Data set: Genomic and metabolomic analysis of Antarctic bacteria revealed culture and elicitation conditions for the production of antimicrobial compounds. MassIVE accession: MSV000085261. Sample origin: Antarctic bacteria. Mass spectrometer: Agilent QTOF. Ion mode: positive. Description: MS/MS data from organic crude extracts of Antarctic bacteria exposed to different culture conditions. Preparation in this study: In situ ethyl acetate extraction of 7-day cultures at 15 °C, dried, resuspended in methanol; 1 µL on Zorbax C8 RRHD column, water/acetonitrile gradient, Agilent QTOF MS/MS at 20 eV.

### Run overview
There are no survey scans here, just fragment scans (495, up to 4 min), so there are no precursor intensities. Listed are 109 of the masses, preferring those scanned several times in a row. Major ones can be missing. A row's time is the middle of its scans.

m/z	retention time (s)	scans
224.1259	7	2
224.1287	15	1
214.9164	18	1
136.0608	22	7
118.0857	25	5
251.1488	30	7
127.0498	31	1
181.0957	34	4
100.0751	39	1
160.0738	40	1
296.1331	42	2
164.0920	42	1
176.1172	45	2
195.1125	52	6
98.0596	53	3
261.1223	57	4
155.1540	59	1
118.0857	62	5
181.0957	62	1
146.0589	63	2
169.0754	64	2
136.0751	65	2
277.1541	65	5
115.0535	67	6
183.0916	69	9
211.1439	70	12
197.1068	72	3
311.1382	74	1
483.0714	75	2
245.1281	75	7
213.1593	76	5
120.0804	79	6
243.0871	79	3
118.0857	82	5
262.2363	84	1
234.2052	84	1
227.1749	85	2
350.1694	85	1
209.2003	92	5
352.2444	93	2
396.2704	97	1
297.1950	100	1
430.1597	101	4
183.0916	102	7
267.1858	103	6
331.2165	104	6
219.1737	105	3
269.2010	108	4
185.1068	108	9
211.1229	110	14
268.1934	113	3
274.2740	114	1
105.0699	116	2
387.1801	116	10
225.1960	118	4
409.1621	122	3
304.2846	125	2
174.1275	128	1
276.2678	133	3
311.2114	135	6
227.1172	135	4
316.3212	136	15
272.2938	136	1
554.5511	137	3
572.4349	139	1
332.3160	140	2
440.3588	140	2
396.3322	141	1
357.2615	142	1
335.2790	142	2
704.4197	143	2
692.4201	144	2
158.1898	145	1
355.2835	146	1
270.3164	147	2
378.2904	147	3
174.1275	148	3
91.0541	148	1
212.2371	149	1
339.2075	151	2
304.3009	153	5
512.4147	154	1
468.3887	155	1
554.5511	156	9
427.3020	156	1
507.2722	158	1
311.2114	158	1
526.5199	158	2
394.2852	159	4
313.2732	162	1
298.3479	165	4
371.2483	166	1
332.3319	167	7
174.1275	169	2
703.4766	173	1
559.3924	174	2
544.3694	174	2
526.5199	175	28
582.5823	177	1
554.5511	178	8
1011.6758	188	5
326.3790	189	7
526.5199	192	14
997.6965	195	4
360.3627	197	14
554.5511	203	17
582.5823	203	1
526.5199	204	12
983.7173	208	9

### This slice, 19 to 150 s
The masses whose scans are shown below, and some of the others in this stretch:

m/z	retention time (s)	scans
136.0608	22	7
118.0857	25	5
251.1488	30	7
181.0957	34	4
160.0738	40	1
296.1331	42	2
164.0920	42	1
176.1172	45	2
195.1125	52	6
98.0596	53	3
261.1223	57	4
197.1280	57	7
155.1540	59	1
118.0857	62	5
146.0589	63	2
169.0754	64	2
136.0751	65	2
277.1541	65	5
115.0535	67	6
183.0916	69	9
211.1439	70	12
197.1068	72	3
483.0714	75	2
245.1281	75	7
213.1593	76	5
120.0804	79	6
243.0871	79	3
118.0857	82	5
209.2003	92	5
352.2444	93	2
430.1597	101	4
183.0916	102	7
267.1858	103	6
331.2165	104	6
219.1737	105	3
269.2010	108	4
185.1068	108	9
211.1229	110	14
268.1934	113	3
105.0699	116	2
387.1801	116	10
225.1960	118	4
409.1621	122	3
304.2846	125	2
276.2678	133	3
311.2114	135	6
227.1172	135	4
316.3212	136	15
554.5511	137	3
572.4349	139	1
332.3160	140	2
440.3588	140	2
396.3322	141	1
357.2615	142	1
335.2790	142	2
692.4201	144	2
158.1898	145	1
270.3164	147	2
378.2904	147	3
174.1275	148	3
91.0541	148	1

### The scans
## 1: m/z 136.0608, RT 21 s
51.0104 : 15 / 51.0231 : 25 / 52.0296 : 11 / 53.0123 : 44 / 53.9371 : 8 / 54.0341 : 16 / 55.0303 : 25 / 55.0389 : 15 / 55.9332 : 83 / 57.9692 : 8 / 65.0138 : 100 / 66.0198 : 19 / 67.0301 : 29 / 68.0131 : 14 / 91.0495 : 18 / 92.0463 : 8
Ion formula C5H6N5+; adduct and structure open. Confidence 1.00.
Annotated peaks: m/z 67.0301 C3H3N2+ (C2H3N3 lost); m/z 65.0138 C3HN2+ (C2H5N3 lost); m/z 55.0303 C2H3N2+ (C3H3N3 lost); m/z 54.0341 C3H4N+ (C2H2N4 lost); m/z 53.0123 C2HN2+ (C3H5N3 lost)

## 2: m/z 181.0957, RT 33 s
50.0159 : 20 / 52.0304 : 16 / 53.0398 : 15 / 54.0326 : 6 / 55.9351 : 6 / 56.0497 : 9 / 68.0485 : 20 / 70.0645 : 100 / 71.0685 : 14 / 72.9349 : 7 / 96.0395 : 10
Ion formula C9H13N2O2+; adduct and structure open. Confidence 0.99.
Annotated peaks: m/z 70.0645 C4H8N+; m/z 68.0485 C4H6N+; m/z 56.0497 C3H6N+; m/z 54.0326 C3H4N+; m/z 53.0398 C4H5+

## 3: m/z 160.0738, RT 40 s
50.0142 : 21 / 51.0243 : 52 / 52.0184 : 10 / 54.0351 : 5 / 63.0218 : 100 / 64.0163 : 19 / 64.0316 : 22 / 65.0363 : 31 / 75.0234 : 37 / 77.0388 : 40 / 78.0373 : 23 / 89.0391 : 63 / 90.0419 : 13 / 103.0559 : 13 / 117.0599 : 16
Likely formula C10H9NO ([M+H]+, ion C10H10NO+). Confidence 0.94.
Annotated peaks: m/z 89.0391 C7H5+ (C3H5NO lost); m/z 77.0388 C6H5+ (C4H5NO lost); m/z 64.0163 C4H2N+ (C6H8O lost); m/z 63.0218 C5H3+ (C5H7NO lost); m/z 54.0351 C3H4N+; m/z 52.0184 C3H2N+; m/z 51.0243 C4H3+

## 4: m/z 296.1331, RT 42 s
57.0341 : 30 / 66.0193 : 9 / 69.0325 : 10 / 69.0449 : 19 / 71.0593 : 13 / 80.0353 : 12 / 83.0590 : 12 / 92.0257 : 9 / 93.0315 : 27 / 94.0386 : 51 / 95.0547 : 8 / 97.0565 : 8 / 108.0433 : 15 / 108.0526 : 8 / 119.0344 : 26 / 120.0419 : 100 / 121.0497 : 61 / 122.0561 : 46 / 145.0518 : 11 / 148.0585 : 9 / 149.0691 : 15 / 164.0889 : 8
Likely N6,N6-Dimethyladenosine, CN(C)c1ncnc2c1ncn2C1OC(CO)C(O)C1O (C12H17N5O4, [M+H]+). Confidence 0.75.
Structure candidates for C12H17N5O4 [M+H]+, most likely first: N6,N6-Dimethyladenosine, CN(C)c1ncnc2c1ncn2C1OC(CO)C(O)C1O (75%); none of these (25%)
Annotated peaks: m/z 108.0433 C6H6NO+; m/z 94.0386 C4H4N3+; m/z 83.0590 C4H7N2+; m/z 80.0353 CH6NO3+; m/z 71.0593 C3H7N2+; m/z 69.0449 C3H5N2+; m/z 69.0325 C4H5O+; m/z 57.0341 C3H5O+

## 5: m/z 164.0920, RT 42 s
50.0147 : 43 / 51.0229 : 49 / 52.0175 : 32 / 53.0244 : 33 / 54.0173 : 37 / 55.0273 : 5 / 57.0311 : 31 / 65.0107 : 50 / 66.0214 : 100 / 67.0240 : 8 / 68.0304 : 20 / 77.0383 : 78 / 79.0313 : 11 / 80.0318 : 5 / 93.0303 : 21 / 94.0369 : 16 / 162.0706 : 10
Best ion formula, uncertain: C7H10N5+. Confidence 0.64.
Structure candidates for C7H9N5 [M+H]+, most likely first: CN1N=N[N-][NH+]1c1ccccc1 (17%); none of these (83%)
Annotated peaks: m/z 52.0175 C3H2N+; m/z 51.0229 C4H3+

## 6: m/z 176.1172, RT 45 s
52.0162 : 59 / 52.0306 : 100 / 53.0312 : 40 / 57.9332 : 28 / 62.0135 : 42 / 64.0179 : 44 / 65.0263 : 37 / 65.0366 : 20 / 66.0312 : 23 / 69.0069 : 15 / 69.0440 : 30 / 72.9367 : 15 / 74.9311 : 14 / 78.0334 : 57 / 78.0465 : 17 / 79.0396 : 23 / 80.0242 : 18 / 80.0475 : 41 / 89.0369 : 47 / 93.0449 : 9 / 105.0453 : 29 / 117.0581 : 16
Best ion formula, uncertain: C10H14N3+. Confidence 0.58.
Annotated peaks: m/z 105.0453 C6H5N2+ (C4H9N lost); m/z 93.0449 C5H5N2+ (C5H9N lost); m/z 89.0369 C7H5+ (C3H9N3 lost); m/z 80.0242 C3H2N3+ (C7H12 lost); m/z 78.0334 C5H4N+ (C5H10N2 lost); m/z 69.0440 C3H5N2+; m/z 64.0179 C4H2N+

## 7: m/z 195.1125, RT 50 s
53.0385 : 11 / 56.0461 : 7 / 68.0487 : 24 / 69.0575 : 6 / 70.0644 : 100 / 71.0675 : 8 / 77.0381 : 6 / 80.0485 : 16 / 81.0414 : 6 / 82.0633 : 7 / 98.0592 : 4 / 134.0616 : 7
[M+H]+ of C10H14N2O2; probably O=C1C2CCCN2C(=O)C2CCCN12 or a near isomer. Confidence 0.71.
Annotated peaks: m/z 98.0592 C5H8NO+ (C5H7NO lost); m/z 82.0633 C5H8N+; m/z 80.0485 C5H6N+; m/z 77.0381 C6H5+; m/z 70.0644 C4H8N+; m/z 68.0487 C4H6N+; m/z 53.0385 C4H5+

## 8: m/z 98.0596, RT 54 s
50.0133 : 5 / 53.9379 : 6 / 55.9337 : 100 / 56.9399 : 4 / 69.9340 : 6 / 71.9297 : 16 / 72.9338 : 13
Reads as inorganic or metal-containing ion. Confidence 0.80.

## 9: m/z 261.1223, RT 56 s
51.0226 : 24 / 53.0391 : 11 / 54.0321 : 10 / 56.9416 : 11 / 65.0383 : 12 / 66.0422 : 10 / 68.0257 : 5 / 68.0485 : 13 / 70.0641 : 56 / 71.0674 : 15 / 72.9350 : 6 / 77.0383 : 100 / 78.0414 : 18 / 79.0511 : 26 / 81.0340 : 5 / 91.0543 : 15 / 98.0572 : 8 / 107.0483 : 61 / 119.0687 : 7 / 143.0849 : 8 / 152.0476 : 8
[M+H]+ of C14H16N2O3; probably cyclo(tyrosyl-prolyl), O=C1NC(Cc2ccc(O)cc2)C(=O)N2CCCC12 or a near isomer. Confidence 0.89.
Annotated peaks: m/z 152.0476 C11H6N+; m/z 143.0849 C11H11+; m/z 119.0687 C5H11O3+; m/z 107.0483 C7H7O+; m/z 91.0543 C7H7+; m/z 81.0340 C5H5O+; m/z 77.0383 C6H5+; m/z 70.0641 C4H8N+; m/z 68.0485 C4H6N+; m/z 65.0383 C5H5+; m/z 54.0321 C3H4N+; m/z 53.0391 C4H5+; m/z 51.0226 C4H3+

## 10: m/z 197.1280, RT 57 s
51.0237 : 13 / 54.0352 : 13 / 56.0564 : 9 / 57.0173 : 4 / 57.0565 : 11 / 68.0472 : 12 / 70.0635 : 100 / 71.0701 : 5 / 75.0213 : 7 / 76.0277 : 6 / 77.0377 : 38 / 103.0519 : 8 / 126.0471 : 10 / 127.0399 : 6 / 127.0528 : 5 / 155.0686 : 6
Ion formula C10H17N2O2+; adduct and structure open. Confidence 0.99.
Annotated peaks: m/z 77.0377 C6H5+; m/z 70.0635 C4H8N+; m/z 54.0352 C3H4N+; m/z 51.0237 C4H3+

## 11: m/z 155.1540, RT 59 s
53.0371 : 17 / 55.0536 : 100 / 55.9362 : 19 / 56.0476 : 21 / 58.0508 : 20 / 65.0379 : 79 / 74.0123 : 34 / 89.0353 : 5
Likely formula C9H18N2 ([M+H]+, ion C9H19N2+). Confidence 0.86.
Annotated peaks: m/z 65.0379 C5H5+; m/z 55.0536 C4H7+; m/z 53.0371 C4H5+

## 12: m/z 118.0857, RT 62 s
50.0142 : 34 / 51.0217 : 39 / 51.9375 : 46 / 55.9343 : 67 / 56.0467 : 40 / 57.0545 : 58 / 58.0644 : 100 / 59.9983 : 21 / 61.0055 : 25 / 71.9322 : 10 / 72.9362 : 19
Ion formula C5H12NO2+; adduct and structure open. This scan alone may not settle the call. Much of the strong signal is not assigned to this ion.

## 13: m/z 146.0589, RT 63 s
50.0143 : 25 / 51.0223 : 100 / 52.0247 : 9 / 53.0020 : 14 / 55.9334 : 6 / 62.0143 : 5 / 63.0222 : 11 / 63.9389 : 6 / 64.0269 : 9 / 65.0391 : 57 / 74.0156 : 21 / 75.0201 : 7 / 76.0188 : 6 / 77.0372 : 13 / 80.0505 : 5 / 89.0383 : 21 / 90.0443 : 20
Ion formula C9H8NO+; adduct and structure open. Confidence 0.99.
Annotated peaks: m/z 89.0383 C7H5+ (C2H3NO lost); m/z 80.0505 C5H6N+ (C4H2O lost); m/z 77.0372 C6H5+ (C3H3NO lost); m/z 65.0391 C5H5+ (C4H3NO lost); m/z 63.0222 C5H3+ (C4H5NO lost); m/z 53.0020 C3HO+ (C6H7N lost); m/z 51.0223 C4H3+ (C5H5NO lost)

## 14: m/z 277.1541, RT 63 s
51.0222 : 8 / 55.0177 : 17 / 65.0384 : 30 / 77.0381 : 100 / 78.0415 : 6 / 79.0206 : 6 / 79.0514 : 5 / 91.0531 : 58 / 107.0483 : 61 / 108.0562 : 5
Likely formula C15H20N2O3 ([M+H]+, ion C15H21N2O3+). Confidence 0.95.
Structure candidates for C15H20N2O3 [M+H]+, most likely first: Cyclo(Tyr-Leu), CC(C)CC1NC(=O)C(Cc2ccc(O)cc2)NC1=O (24%); none of these (76%)
Annotated peaks: m/z 107.0483 C7H7O+; m/z 91.0531 C7H7+; m/z 77.0381 C6H5+; m/z 65.0384 C5H5+; m/z 55.0177 C3H3O+; m/z 51.0222 C4H3+

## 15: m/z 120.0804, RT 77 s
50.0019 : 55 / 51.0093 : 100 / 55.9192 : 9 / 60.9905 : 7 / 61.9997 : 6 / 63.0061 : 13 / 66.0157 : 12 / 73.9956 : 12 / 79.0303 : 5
Ion formula C8H10N+; adduct and structure open. Confidence 0.99.
Annotated peaks: m/z 50.0019 C3N+ (C5H10 lost)

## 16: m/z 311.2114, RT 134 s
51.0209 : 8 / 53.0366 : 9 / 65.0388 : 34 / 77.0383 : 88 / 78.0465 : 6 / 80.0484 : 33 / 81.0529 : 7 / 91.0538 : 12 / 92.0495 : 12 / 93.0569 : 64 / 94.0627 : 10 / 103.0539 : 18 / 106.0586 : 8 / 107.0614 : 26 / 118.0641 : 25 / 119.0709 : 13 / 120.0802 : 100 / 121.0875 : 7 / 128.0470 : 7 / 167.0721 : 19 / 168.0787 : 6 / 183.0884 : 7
Ion formula C20H27N2O+; adduct and structure open. Confidence 0.97.
Annotated peaks: m/z 168.0787 C12H10N+; m/z 120.0802 C8H10N+; m/z 118.0641 C8H8N+; m/z 107.0614 C6H7N2+; m/z 103.0539 C8H7+; m/z 92.0495 C6H6N+; m/z 91.0538 C7H7+; m/z 80.0484 C5H6N+; m/z 77.0383 C6H5+; m/z 65.0388 C5H5+

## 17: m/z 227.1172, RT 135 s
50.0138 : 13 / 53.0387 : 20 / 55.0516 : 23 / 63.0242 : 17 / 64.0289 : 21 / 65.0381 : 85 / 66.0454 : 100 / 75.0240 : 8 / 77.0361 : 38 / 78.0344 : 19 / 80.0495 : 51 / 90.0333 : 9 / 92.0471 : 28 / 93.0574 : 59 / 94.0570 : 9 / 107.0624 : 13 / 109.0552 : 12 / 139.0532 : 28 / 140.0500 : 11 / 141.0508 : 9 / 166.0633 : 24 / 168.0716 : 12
Ion formula C14H15N2O+; adduct and structure open. Confidence 1.00.
Annotated peaks: m/z 166.0633 C12H8N+ (C2H7NO lost); m/z 140.0500 C10H6N+ (C4H9NO lost); m/z 139.0532 C11H7+ (C3H8N2O lost); m/z 90.0333 C6H4N+; m/z 80.0495 C5H6N+; m/z 78.0344 C5H4N+; m/z 65.0381 C5H5+; m/z 63.0242 C5H3+; m/z 53.0387 C4H5+

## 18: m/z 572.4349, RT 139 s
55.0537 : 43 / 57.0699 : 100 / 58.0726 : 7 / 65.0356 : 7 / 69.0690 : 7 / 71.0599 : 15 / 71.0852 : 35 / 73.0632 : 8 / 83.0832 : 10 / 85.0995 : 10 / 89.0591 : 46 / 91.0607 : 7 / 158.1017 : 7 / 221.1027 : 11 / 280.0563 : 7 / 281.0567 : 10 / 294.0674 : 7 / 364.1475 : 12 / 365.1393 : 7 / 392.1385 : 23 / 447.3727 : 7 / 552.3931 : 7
Best ion formula, uncertain: C28H62NO10+. Confidence 0.58.
Structure candidates for C28H58O10 [M+NH4]+, most likely first: CCCCCCCCCCOCCOCCOCCOCCOCCOCCOCCOCCOCCO (37%); none of these (63%)
Annotated peaks: m/z 221.1027 C9H17O6+; m/z 89.0591 C4H9O2+; m/z 85.0995 C6H13+; m/z 73.0632 C4H9O+; m/z 71.0852 C5H11+; m/z 69.0690 C5H9+; m/z 57.0699 C4H9+; m/z 55.0537 C4H7+

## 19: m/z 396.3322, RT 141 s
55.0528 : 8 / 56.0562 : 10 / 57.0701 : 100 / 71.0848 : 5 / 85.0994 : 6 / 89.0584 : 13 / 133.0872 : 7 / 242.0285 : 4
Best ion formula, uncertain: C20H46NO6+. Confidence 0.68.
Structure candidates for C20H42O6 [M+NH4]+, most likely first: 2-[2-[2-[2-(2-decoxyethoxy)ethoxy]ethoxy]ethoxy]ethanol, CCCCCCCCCCOCCOCCOCCOCCOCCO (16%); CCCCC(CC)CCCOCCOCCOCCOCCOCCO (6%); CCCCCCC(C)CCOCCOCCOCCOCCOCCO (4%); none of these (74%)
Annotated peaks: m/z 89.0584 C4H9O2+; m/z 85.0994 C6H13+; m/z 71.0848 C5H11+; m/z 57.0701 C4H9+; m/z 55.0528 C4H7+

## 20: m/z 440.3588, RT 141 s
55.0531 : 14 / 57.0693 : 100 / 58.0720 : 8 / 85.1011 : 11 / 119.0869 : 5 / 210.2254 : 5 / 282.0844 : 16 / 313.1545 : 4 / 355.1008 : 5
Best ion formula, uncertain: C22H50NO7+. Confidence 0.50.
Structure candidates for C22H46O7 [M+NH4]+, most likely first: CCCCCCOCCOCCOCCOCCOCCOCCOCCCC (13%); CCCCCCCCCCOCCOCCOCCOCCOCCOCCO (4%); none of these (83%)
Annotated peaks: m/z 85.1011 C6H13+; m/z 57.0693 C4H9+; m/z 55.0531 C4H7+

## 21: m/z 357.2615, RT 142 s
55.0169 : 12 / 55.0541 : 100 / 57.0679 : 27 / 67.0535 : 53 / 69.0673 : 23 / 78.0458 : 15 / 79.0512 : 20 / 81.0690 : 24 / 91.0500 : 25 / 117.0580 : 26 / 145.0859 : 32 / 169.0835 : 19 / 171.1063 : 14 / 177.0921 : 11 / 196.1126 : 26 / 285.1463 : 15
Ion formula C20H37O5+; adduct and structure open. This scan alone may not settle the call. Confidence 0.90.
Annotated peaks: m/z 177.0921 C11H13O2+; m/z 145.0859 C7H13O3+; m/z 81.0690 C6H9+; m/z 67.0535 C5H7+; m/z 55.0541 C4H7+; m/z 55.0169 C3H3O+

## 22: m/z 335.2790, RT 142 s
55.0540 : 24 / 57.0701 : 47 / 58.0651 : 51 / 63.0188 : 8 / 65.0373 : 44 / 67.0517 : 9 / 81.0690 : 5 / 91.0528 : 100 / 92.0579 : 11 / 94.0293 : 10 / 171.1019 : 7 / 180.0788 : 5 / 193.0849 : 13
Best ion formula, uncertain: C18H39O5+. This scan alone may not settle the call. Confidence 0.79.
Annotated peaks: m/z 171.1019 C9H15O3+; m/z 91.0528 C7H7+; m/z 81.0690 C6H9+; m/z 65.0373 C5H5+; m/z 57.0701 C4H9+; m/z 55.0540 C4H7+

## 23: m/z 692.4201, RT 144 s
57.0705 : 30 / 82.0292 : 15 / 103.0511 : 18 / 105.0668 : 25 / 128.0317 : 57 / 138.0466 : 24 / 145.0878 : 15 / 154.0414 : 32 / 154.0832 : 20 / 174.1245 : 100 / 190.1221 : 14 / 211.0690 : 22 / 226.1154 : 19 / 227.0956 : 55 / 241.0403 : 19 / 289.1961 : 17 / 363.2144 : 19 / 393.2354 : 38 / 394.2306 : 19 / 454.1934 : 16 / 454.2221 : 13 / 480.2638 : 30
Likely formula C33H59N5O9 ([M+Na]+, ion C33H59N5NaO9+). This scan alone may not settle the call. Confidence 0.85.
Structure candidates for C33H59N5O9 [M+Na]+, most likely first: Stephensiolide I, CCCCCCCCCCCC(=O)NC1C(=O)NC(CO)C(=O)NC(CO)C(=O)NC(C(C)C)C(=O)NC(C(C)CC)C(=O)OC1C (11%); none of these (89%)
Annotated peaks: m/z 454.2221 C18H33N5NaO7+; m/z 227.0956 C5H15N4O6+; m/z 190.1221 C12H16NO+; m/z 128.0317 C3H7NNaO3+; m/z 82.0292 C4H4NO+; m/z 57.0705 C4H9+

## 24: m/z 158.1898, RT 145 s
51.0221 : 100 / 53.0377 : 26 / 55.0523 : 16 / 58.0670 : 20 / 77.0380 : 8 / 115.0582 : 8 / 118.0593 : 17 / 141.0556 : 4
Best ion formula, uncertain: C10H24N+.

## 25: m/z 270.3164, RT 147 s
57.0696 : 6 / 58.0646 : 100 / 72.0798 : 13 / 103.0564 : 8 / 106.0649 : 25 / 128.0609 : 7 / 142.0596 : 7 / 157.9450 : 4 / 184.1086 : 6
Ion formula C18H40N+; adduct and structure open. Confidence 0.95. Likely class: Organonitrogen compounds. This scan alone may not settle the call.
Structure candidates, most likely first: Dimethyldioctylammonium, CCCCCCCC[N+](C)(C)CCCCCCCC as [M]+ (8%); N,N-dimethylhexadecan-1-amine, CCCCCCCCCCCCCCCCN(C)C as [M+H]+ (7%); none of these (85%)
Annotated peaks: m/z 72.0798 C4H10N+; m/z 58.0646 C3H8N+; m/z 57.0696 C4H9+

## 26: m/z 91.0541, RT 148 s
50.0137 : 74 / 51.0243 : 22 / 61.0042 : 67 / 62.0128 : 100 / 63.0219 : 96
Best ion formula, uncertain: C7H7+. Confidence 0.83.
Annotated peaks: m/z 63.0219 C5H3+ (C2H4 lost); m/z 51.0243 C4H3+ (C3H4 lost)

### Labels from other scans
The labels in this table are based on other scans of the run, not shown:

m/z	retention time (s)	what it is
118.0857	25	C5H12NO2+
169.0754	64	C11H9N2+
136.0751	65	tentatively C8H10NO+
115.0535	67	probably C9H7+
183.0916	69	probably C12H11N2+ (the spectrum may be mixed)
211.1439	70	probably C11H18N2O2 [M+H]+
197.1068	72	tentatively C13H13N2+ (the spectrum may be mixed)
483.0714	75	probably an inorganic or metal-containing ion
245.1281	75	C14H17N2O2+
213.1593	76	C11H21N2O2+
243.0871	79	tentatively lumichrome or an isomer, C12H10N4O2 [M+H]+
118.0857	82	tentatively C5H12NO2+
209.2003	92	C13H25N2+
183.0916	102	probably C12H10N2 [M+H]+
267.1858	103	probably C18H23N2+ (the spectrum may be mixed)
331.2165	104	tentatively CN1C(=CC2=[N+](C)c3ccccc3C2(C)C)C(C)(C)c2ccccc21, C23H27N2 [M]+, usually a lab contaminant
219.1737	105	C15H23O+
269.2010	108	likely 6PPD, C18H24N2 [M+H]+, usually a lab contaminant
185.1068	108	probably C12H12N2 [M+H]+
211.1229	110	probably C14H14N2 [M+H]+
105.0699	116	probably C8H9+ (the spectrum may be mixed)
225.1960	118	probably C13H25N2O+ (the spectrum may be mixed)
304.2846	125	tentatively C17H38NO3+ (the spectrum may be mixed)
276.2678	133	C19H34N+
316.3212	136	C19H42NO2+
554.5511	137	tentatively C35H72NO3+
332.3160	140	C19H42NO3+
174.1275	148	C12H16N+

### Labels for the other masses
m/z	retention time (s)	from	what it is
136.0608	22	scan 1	C5H6N5+
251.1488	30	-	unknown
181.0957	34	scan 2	C9H13N2O2+
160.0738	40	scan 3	probably C10H9NO [M+H]+
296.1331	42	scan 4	likely N6,N6-Dimethyladenosine, C12H17N5O4 [M+H]+
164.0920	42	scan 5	tentatively C7H10N5+
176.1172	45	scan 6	tentatively C10H14N3+
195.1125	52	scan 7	likely O=C1C2CCCN2C(=O)C2CCCN12 or an isomer, C10H14N2O2 [M+H]+
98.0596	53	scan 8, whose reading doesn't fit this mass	unknown
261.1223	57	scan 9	likely cyclo(tyrosyl-prolyl) or an isomer, C14H16N2O3 [M+H]+
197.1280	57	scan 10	C10H17N2O2+
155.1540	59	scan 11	probably C9H18N2 [M+H]+
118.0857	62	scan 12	probably C5H12NO2+ (the spectrum may be mixed)
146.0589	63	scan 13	C9H8NO+
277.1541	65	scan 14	probably C15H20N2O3 [M+H]+
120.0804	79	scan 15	C8H10N+
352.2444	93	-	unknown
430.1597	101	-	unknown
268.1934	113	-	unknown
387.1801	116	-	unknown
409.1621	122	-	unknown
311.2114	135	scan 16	C20H27N2O+
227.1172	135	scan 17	C14H15N2O+
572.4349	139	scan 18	tentatively C28H62NO10+
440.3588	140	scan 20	tentatively C22H50NO7+
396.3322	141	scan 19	tentatively C20H46NO6+
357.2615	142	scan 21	probably C20H37O5+
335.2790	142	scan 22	tentatively C18H39O5+
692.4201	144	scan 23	probably C33H59N5O9 [M+Na]+
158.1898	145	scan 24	tentatively C10H24N+
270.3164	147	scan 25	probably C18H40N+
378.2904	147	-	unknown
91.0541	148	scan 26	tentatively C7H7+